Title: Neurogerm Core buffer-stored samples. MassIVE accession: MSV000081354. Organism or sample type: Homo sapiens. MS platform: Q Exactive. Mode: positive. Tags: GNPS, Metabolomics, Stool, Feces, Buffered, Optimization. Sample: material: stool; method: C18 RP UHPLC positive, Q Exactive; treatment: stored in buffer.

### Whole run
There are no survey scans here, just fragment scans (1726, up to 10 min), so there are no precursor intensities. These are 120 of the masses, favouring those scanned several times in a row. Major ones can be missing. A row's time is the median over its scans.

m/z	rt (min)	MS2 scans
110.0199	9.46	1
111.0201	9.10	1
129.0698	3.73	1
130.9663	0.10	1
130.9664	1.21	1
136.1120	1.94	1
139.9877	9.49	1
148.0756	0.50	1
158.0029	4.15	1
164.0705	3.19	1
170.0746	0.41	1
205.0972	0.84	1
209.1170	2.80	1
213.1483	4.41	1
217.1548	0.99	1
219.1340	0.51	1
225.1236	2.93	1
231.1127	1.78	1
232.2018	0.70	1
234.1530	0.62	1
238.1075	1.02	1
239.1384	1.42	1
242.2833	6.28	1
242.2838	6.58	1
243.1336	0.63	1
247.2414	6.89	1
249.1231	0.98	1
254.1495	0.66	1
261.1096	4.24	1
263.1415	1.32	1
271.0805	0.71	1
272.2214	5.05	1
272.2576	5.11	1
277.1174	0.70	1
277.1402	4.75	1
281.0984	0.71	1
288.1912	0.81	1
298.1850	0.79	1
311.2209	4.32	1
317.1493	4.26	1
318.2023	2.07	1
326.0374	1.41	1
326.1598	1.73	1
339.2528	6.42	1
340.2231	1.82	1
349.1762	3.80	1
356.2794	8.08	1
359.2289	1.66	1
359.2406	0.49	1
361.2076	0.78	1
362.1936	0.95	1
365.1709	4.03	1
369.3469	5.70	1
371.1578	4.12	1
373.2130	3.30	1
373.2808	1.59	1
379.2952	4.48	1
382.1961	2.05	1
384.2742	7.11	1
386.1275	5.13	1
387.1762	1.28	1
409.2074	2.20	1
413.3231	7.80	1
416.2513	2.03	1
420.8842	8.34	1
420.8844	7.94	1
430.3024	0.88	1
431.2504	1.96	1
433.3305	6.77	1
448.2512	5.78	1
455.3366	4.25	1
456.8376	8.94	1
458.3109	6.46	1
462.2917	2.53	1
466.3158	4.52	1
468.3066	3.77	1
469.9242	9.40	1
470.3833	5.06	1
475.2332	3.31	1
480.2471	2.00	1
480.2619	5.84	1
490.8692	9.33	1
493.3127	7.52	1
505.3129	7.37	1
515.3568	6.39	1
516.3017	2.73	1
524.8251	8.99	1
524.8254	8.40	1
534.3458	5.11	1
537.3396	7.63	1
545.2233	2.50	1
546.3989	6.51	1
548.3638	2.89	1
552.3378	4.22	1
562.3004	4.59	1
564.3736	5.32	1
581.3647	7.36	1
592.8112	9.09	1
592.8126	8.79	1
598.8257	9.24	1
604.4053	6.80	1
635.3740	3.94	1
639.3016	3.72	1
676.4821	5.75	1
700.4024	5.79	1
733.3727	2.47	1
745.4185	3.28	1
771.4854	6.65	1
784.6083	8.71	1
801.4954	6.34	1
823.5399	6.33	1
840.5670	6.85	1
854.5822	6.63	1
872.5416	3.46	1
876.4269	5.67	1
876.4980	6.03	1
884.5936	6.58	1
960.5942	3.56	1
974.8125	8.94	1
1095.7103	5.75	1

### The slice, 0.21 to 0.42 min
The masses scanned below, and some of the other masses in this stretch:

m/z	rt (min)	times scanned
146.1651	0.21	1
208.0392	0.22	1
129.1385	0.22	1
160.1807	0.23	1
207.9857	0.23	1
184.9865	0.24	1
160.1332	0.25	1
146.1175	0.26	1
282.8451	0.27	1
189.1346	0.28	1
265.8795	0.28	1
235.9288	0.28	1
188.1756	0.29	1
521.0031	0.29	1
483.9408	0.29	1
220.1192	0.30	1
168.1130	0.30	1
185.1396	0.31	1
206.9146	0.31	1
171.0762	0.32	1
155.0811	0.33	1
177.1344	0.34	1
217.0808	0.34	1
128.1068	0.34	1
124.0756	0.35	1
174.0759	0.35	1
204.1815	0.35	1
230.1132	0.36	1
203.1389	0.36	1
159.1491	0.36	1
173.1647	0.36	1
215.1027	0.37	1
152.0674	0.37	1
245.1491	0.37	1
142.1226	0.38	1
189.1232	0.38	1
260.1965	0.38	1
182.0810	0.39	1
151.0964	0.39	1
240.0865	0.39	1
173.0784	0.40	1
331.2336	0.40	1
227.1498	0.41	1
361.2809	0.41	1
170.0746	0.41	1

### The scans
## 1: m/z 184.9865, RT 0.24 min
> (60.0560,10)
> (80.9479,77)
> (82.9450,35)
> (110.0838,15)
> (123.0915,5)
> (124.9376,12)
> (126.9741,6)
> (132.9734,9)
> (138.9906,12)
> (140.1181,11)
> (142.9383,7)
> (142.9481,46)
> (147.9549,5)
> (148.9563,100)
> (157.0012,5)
Reads as inorganic or metal-containing ion. (p = 0.65)

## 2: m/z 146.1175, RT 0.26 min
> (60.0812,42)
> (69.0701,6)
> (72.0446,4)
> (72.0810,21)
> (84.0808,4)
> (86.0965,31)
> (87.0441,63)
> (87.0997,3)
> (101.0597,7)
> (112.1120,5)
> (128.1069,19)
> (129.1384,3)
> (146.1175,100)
Composition C7H16NO2+; not identified further. (p = 1.00).
Assigned peaks: 146.1175 = precursor; 128.1069 = C7H14NO+ loss of H2O; 101.0597 = C5H9O2+ loss of C2H7N; 87.0441 = C4H7O2+ loss of C3H9N; 86.0965 = C5H12N+ loss of C2H4O2; 84.0808 = C5H10N+ loss of C2H6O2; 72.0810 = C4H10N+ loss of C3H6O2; 72.0446 = C3H6NO+ loss of C4H10O; 69.0701 = C5H9+ loss of C2H7NO2; 60.0812 = C3H10N+ loss of C4H6O2

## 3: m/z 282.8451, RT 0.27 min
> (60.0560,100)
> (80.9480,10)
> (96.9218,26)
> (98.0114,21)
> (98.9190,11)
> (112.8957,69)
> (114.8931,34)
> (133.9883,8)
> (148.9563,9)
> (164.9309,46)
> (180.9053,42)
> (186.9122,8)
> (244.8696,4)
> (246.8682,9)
Reads as inorganic or metal-containing ion. (p = 0.80)

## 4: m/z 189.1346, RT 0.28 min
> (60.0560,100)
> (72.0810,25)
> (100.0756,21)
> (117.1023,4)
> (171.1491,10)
Ion C7H17N4O2+, likely [M+H]+ of C7H16N4O2; structure open. (p = 0.86).
Assigned peaks: 117.1023 = C5H13N2O+ loss of C2H4N2O; 100.0756 = C5H10NO+ loss of C2H7N3O; 72.0810 = C4H10N+ loss of C3H7N3O2

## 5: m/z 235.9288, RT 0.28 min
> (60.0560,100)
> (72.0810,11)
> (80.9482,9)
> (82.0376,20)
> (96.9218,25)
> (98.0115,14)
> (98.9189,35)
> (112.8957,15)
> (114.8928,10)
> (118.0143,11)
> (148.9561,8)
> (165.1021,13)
No confident match or formula.

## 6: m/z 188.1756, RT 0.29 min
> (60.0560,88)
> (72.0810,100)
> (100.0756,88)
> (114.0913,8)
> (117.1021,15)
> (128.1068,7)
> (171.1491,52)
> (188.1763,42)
Formula C9H21N3O, ion [M+H]+. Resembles N1-Acetylspermidine (CC(=O)NCCCNCCCCN) but not peak for peak; possibly an isomer.
Assigned peaks: 188.1763 = precursor; 171.1491 = C9H19N2O+ loss of NH3; 117.1021 = C5H13N2O+ loss of C4H9N; 114.0913 = C6H12NO+ loss of C3H10N2; 100.0756 = C5H10NO+ loss of C4H12N2; 72.0810 = C4H10N+ loss of C5H12N2O

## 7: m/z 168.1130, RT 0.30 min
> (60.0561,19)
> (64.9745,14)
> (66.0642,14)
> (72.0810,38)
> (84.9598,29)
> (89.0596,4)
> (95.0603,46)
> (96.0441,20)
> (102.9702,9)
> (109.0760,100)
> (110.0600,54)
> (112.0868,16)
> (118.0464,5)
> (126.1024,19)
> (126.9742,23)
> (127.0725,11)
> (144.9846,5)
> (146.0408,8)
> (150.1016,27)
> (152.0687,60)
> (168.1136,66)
Ion C8H14N3O+, likely [M+H]+ of C8H13N3O; structure open. (p = 0.92).
Assigned peaks: 168.1136 = precursor; 150.1016 = C8H12N3+ loss of H2O; 126.1024 = C6H12N3+ loss of C2H2O; 112.0868 = C5H10N3+ loss of C3H4O; 110.0600 = C6H8NO+ loss of C2H6N2; 109.0760 = C6H9N2+ loss of C2H5NO; 96.0441 = C5H6NO+ loss of C3H8N2; 95.0603 = C5H7N2+ loss of C3H7NO; 72.0810 = C4H10N+ loss of C4H4N2O
Ranked candidates for C8H13N3O [M+H]+: N-[2-(methylamino)ethyl]-N-(1H-pyrrol-3-yl)formamide, CNCCN(C=O)c1cc[nH]c1, p=0.06; CC(=O)NN=C1C=CN(C)CC1 (in silico), p=0.06; not listed, p=0.88

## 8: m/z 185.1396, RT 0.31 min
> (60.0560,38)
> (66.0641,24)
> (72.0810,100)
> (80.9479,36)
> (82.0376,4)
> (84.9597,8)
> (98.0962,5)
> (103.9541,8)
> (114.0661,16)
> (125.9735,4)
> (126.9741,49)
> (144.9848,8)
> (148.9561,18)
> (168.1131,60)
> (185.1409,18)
Appears at about the same time as scan 7, and the two masses fit one molecule, C8H13N3O, as [M+H]+ there and [M+NH4]+ here. The ion is then C8H17N4O+.
Assigned peaks: 185.1409 = precursor; 168.1131 = C8H14N3O+ loss of NH3; 114.0661 = C4H8N3O+ loss of C4H9N; 98.0962 = C6H12N+ loss of C2H5N3O; 72.0810 = C4H10N+ loss of C4H7N3O

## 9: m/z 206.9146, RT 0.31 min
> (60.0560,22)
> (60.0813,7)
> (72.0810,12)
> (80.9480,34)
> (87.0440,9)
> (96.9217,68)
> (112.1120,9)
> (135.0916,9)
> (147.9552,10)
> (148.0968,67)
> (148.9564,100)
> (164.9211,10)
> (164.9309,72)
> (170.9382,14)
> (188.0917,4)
Reads as inorganic or metal-containing ion. (p = 0.80)

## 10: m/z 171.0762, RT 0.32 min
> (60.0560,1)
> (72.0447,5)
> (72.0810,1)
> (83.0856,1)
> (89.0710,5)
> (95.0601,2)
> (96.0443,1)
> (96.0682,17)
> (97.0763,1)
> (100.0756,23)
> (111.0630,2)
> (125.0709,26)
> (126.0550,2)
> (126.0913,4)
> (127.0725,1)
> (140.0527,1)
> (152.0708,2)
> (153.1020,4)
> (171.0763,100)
Tentatively 1-methyl-5-imidazolelactic acid, Cn1cncc1CC(O)C(=O)O (C7H10N2O3, [M+H]+). (p = 0.60). Likely class: Azoles.
Assigned peaks: 171.0763 = precursor; 126.0550 = C6H8NO2+ loss of CH3NO; 125.0709 = C6H9N2O+ loss of CH2O2; 100.0756 = C5H10NO+ loss of C2HNO2; 97.0763 = C5H9N2+ loss of C2H2O3; 96.0443 = C5H6NO+ loss of C2H5NO2; 95.0601 = C5H7N2+ loss of C2H4O3; 89.0710 = C3H9N2O+ loss of C4H2O2; 83.0856 = C6H11+ loss of CN2O3; 72.0810 = C4H10N+ loss of C3HNO3; 72.0447 = C3H6NO+ loss of C4H5NO2
Ranked candidates for C7H10N2O3 [M+H]+: 1-methyl-5-imidazolelactic acid, Cn1cncc1CC(O)C(=O)O, p=0.60; not listed, p=0.40

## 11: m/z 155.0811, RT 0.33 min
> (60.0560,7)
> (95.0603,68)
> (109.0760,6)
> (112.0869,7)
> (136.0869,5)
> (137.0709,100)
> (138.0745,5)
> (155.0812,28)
Ion C7H11N2O2+, likely [M+H]+ of C7H10N2O2; structure open. (p = 0.96).
Assigned peaks: 155.0812 = precursor; 137.0709 = C7H9N2O+ loss of H2O; 109.0760 = C6H9N2+ loss of CH2O2; 95.0603 = C5H7N2+ loss of C2H4O2

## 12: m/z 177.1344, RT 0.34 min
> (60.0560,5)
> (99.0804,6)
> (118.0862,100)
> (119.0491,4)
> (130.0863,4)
Ion C6H17N4O2+, likely [M+H]+ of C6H16N4O2; structure open. (p = 0.80).
Assigned peaks: 118.0862 = C5H12NO2+ loss of CH5N3
Ranked candidates for C6H16N4O2 [M+H]+: NC(N)=NCCNCC(O)CO (in silico), p=0.15; 2-[(4S)-4-amino-5,5-dihydroxypentyl]guanidine, NC(N)=NCCCC(N)C(O)O, p=0.06; not listed, p=0.79

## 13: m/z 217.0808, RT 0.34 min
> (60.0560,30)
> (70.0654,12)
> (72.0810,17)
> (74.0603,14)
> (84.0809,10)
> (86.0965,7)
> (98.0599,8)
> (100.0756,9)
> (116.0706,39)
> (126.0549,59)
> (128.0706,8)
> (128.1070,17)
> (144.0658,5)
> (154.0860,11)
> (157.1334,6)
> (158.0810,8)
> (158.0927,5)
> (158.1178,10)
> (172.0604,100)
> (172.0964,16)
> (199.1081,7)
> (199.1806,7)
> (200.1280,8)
Tentative formulas, best first: C8H13N2O5+ 0.08. Mass differences fit CH3NO to 172.0604. Low-mass fragments fit 158.0810 C7H12NO3+, 154.0860 C8H12NO2+, 128.0706 C6H10NO2+, 126.0549 C6H8NO2+, 116.0706 C5H10NO2+, 100.0756 C5H10NO+, 98.0599 C5H8NO+, 86.0965 C5H12N+, 84.0809 C5H10N+, 74.0603 C3H8NO+, 72.0810 C4H10N+, 70.0654 C4H8N+.

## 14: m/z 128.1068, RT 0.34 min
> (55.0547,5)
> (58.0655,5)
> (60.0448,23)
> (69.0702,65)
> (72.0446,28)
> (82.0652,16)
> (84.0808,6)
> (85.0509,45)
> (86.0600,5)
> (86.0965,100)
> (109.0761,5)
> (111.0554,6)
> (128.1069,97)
Composition C7H14NO+; not identified further. (p = 1.00).
Assigned peaks: 128.1069 = precursor; 86.0965 = C5H12N+ loss of C2H2O; 86.0600 = C4H8NO+ loss of C3H6; 84.0808 = C5H10N+ loss of C2H4O; 82.0652 = C5H8N+ loss of C2H6O; 72.0446 = C3H6NO+ loss of C4H8; 69.0702 = C5H9+ loss of C2H5NO; 60.0448 = C2H6NO+ loss of C5H8; 58.0655 = C3H8N+ loss of C4H6O; 55.0547 = C4H7+ loss of C3H7NO
Ranked candidates: 3-Amino-5-methylhexanoic acid, CC(C)CC(N)CC(=O)O as [M+H-H2O]+, p=0.24; 4-butylazetidin-2-one, CCCCC1CC(=O)N1 as [M+H]+, p=0.05; 3-Amino-4-methylhexanoic acid, CCC(C)C(N)CC(=O)O as [M+H-H2O]+, p=0.04; 4-(2-methylpropyl)azetidin-2-one, CC(C)CC1CC(=O)N1 as [M+H]+, p=0.03; not listed, p=0.64

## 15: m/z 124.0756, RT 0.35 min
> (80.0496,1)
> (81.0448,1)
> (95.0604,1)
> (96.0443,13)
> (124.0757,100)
Ion C7H10NO+, likely [M+H]+ of C7H9NO; structure open. (p = 0.98).
Assigned peaks: 124.0757 = precursor; 96.0443 = C5H6NO+ loss of C2H4; 80.0496 = C5H6N+ loss of C2H4O
Ranked candidates for C7H9NO [M+H]+: 1-Ethyl-1H-pyrrole-2-carbaldehyde, CCn1cccc1C=O, p=0.33; 2-ethoxypyridine, CCOc1ccccn1, p=0.07; 3-ethoxypyridine, CCOc1cccnc1, p=0.04; not listed, p=0.56

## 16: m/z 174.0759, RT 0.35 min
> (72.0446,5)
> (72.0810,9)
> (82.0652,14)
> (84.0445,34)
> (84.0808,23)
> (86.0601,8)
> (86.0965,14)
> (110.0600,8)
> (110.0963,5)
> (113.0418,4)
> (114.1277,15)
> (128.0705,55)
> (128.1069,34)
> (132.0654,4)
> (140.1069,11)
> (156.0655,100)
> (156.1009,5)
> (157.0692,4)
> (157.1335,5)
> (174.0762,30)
Ion C7H12NO4+, likely [M+H]+ of C7H11NO4; structure open. (p = 0.88).
Assigned peaks: 174.0762 = precursor; 156.0655 = C7H10NO3+ loss of H2O; 132.0654 = C5H10NO3+ loss of C2H2O; 128.0705 = C6H10NO2+ loss of CH2O2; 110.0600 = C6H8NO+ loss of CH2O2 + H2O; 86.0965 = C5H12N+ loss of C2O4; 86.0601 = C4H8NO+ loss of C3H4O3; 84.0808 = C5H10N+ loss of C2H2O4; 84.0445 = C4H6NO+ loss of C3H6O3; 82.0652 = C5H8N+ loss of C2H4O4; 72.0810 = C4H10N+ loss of C3H2O4; 72.0446 = C3H6NO+ loss of C4H6O3

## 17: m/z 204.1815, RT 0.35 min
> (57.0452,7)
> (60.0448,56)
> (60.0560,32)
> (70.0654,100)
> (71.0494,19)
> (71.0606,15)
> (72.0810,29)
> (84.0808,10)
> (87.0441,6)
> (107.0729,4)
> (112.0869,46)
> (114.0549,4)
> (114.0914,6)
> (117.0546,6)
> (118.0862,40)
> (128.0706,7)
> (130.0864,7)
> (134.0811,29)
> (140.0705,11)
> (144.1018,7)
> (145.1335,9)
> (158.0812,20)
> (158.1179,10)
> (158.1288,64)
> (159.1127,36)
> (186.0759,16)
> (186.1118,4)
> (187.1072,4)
Tentative formulas, best first: C8H22N5O+ 0.16. Low-mass fragments fit 158.1288 C7H16N3O+, 145.1335 C7H17N2O+, 71.0606 C3H7N2+, 57.0452 C2H5N2+.

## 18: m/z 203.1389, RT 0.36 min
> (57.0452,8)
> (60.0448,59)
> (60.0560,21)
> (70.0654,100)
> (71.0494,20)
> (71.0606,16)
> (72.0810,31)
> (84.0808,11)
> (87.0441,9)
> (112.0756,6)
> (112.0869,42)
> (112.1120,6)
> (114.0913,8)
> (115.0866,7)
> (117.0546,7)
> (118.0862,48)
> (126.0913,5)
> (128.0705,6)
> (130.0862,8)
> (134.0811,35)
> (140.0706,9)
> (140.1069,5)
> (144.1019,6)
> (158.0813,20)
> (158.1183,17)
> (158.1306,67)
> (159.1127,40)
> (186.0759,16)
Ion C9H19N2O3+, likely [M+H]+ of C9H18N2O3; structure open. (p = 0.86). Likely class: Carboxylic acids and derivatives.
Assigned peaks: 159.1127 = C7H15N2O2+ loss of C2H4O; 158.1183 = C8H16NO2+ loss of CH3NO; 158.0813 = C7H12NO3+ loss of C2H7N; 144.1019 = C7H14NO2+ loss of C2H5NO; 140.1069 = C8H14NO+ loss of CH5NO2; 140.0706 = C7H10NO2+; 134.0811 = C5H12NO3+ loss of C4H7N; 130.0862 = C6H12NO2+ loss of C3H7NO; 128.0705 = C6H10NO2+ loss of C3H9NO; 126.0913 = C7H12NO+ loss of C2H7NO2; 118.0862 = C5H12NO2+ loss of C4H7NO; 117.0546 = C5H9O3+ loss of C4H10N2; 115.0866 = C5H11N2O+ loss of C4H8O2; 112.1120 = C7H14N+ loss of C2H5NO3; 112.0756 = C6H10NO+ loss of C3H9NO2; 87.0441 = C4H7O2+ loss of C5H12N2O; 84.0808 = C5H10N+ loss of C4H9NO3; 72.0810 = C4H10N+ loss of C5H9NO3; 71.0606 = C3H7N2+ loss of C6H12O3; 71.0494 = C4H7O+ loss of C5H12N2O2; 70.0654 = C4H8N+ loss of C5H11NO3; 60.0448 = C2H6NO+ loss of C7H13NO2; 57.0452 = C2H5N2+ loss of C7H14O3

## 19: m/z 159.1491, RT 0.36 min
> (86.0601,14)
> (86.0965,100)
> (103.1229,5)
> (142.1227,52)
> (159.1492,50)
Neutral formula C8H18N2O ([M+H]+); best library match C3:0 Cadaverine, SMILES C(=O)(CC)NCCCCCN.
Assigned peaks: 159.1492 = precursor; 142.1227 = C8H16NO+ loss of NH3; 103.1229 = C5H15N2+ from *NCCCCCN; 86.0965 = C5H12N+ from *CCCCCN; 86.0601 = C4H8NO+ from *CNC(=O)CC

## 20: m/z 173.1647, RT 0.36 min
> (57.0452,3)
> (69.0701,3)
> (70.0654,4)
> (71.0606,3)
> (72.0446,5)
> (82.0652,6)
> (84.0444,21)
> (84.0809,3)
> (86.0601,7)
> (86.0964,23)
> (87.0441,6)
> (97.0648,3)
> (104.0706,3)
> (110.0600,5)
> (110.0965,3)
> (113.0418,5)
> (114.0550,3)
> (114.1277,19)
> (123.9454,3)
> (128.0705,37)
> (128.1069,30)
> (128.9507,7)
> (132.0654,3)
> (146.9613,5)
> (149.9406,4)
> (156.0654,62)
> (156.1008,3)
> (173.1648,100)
Composition C9H21N2O+; not identified further. A better scan would help confirm this.

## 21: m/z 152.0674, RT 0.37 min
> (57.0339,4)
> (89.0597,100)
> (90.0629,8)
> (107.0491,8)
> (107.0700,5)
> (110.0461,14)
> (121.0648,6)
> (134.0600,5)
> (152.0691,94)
Low-mass fragments fit 89.0597 C4H9O2+. Often a marker: 89.0597 (polyethylene glycol unit); isomers are possible.

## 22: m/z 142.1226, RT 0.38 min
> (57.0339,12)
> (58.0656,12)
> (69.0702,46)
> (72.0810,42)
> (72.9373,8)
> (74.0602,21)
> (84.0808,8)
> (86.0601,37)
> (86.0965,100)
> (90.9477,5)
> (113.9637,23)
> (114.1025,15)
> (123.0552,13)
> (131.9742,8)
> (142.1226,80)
Elutes with scan 19, and the two masses fit one molecule, C8H18N2O, as [M+H]+ there and [M+H-NH3]+ here. That would make the ion C8H16NO+.
Assigned peaks: 142.1226 = precursor; 86.0965 = C5H12N+ loss of C3H4O; 86.0601 = C4H8NO+ loss of C4H8; 84.0808 = C5H10N+ loss of C3H6O; 74.0602 = C3H8NO+ loss of C5H8; 72.0810 = C4H10N+ loss of C4H6O; 69.0702 = C5H9+ loss of C3H7NO; 58.0656 = C3H8N+ loss of C5H8O; 57.0339 = C3H5O+ loss of C5H11N

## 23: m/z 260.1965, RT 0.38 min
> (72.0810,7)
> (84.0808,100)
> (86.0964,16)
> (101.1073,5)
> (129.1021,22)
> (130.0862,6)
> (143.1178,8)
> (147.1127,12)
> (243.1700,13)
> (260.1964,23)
Tentatively H-Lys-Leu-OH, CC(C)CC(NC(=O)C(N)CCCCN)C(=O)O or a related isomer (C12H25N3O3, [M+H]+). (p = 0.57). Likely class: Carboxylic acids and derivatives.
Assigned peaks: 260.1964 = precursor; 243.1700 = C12H23N2O3+ loss of NH3; 147.1127 = C6H15N2O2+ loss of C6H11NO; 143.1178 = C7H15N2O+ loss of C5H11NO2; 130.0862 = C6H12NO2+ loss of C6H14N2O; 129.1021 = C6H13N2O+ loss of C6H13NO2; 101.1073 = C5H13N2+ loss of C7H13NO3; 86.0964 = C5H12N+ loss of C7H14N2O3; 84.0808 = C5H10N+ loss of C7H16N2O3; 72.0810 = C4H10N+ loss of C8H16N2O3

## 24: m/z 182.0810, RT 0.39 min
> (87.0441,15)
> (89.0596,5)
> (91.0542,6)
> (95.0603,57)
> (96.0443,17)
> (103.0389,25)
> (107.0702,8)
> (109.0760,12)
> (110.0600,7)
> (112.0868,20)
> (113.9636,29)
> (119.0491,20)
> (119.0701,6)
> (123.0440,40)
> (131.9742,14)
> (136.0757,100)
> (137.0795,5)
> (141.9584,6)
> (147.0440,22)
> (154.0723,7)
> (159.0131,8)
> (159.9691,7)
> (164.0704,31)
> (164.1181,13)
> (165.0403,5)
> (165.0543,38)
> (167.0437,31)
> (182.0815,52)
Tentatively Tyrosine, NC(Cc1ccc(O)cc1)C(=O)O (C9H11NO3, [M+H]+). (p = 0.56).
Assigned peaks: 182.0815 = precursor; 165.0543 = C9H9O3+ loss of NH3; 164.0704 = C9H10NO2+ loss of H2O; 147.0440 = C9H7O2+ loss of H2O + NH3; 136.0757 = C8H10NO+ loss of CH2O2; 123.0440 = C7H7O2+ loss of C2H5NO; 119.0491 = C8H7O+ loss of CH5NO2; 110.0600 = C6H8NO+ loss of C3H4O2; 103.0389 = C4H7O3+ loss of C5H5N; 96.0443 = C5H6NO+ loss of C4H6O2; 91.0542 = C7H7+ loss of C2H5NO3; 89.0596 = C4H9O2+ loss of C5H3NO; 87.0441 = C4H7O2+ loss of C5H5NO
Ranked candidates for C9H11NO3 [M+H]+: Tyrosine, NC(Cc1ccc(O)cc1)C(=O)O, p=0.56; o-Tyrosine, NC(Cc1ccccc1O)C(=O)O, p=0.07; 3-Hydroxyphenylalanine, NC(Cc1cccc(O)c1)C(=O)O, p=0.03; not listed, p=0.34

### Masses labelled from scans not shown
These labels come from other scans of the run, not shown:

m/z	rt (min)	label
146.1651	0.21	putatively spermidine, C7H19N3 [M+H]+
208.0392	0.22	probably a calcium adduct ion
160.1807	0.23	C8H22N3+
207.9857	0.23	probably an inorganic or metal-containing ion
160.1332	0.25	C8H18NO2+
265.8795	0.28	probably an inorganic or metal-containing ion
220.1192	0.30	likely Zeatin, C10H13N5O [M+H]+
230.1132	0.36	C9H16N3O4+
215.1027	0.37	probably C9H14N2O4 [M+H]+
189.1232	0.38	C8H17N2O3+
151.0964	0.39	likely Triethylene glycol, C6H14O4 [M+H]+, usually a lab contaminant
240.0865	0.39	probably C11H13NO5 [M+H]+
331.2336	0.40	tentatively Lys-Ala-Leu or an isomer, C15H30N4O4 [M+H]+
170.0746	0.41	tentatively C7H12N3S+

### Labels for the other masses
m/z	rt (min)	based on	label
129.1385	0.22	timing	probably [M+H-NH3]+ of the molecule that gives 146.1651 (putatively spermidine)
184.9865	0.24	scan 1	probably an inorganic or metal-containing ion
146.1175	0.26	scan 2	C7H16NO2+
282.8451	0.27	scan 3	probably an inorganic or metal-containing ion
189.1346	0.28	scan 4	probably C7H16N4O2 [M+H]+
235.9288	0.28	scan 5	unlabelled
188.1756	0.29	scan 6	tentatively N1-Acetylspermidine or an isomer, C9H21N3O [M+H]+
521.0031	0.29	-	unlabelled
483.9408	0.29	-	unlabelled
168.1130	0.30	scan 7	probably C8H13N3O [M+H]+
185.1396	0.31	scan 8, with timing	probably [M+NH4]+ of the molecule that gives 168.1130 (C8H13N3O)
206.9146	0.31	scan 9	probably an inorganic or metal-containing ion
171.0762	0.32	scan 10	tentatively 1-methyl-5-imidazolelactic acid, C7H10N2O3 [M+H]+
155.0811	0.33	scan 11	probably C7H10N2O2 [M+H]+
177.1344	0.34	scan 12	probably C6H16N4O2 [M+H]+
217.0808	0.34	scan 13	unlabelled
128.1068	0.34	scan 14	C7H14NO+
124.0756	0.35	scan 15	probably C7H9NO [M+H]+
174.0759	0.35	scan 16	probably C7H11NO4 [M+H]+
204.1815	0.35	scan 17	unlabelled
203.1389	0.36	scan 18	probably C9H18N2O3 [M+H]+
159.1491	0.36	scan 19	putatively C3:0 Cadaverine, C8H18N2O [M+H]+
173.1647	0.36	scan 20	probably C9H21N2O+
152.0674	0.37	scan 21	unlabelled
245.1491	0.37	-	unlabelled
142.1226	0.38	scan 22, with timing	probably [M+H-NH3]+ of the molecule that gives 159.1491 (putatively C3:0 Cadaverine)
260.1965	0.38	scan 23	tentatively H-Lys-Leu-OH or an isomer, C12H25N3O3 [M+H]+
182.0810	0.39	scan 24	tentatively Tyrosine, C9H11NO3 [M+H]+
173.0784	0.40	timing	probably [M+Na]+ of the molecule that gives 151.0964 (likely Triethylene glycol), usually a lab contaminant
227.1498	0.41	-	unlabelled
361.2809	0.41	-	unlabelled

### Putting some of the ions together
- At 0.21 min, 2 masses probably come from one molecule, putatively spermidine (C7H19N3): 146.1651 [M+H]+ and 129.1385 [M+H-NH3]+.
- At 0.30 min, 2 masses probably come from one molecule, C8H13N3O: 168.1130 [M+H]+ and 185.1396 [M+NH4]+.
- At 0.36 min, 2 masses probably come from one molecule, putatively C3:0 Cadaverine (C8H18N2O): 159.1491 [M+H]+ and 142.1226 [M+H-NH3]+.
- At 0.39 min, 2 masses probably come from one molecule, likely Triethylene glycol (C6H14O4), usually a lab contaminant: 151.0964 [M+H]+ and 173.0784 [M+Na]+.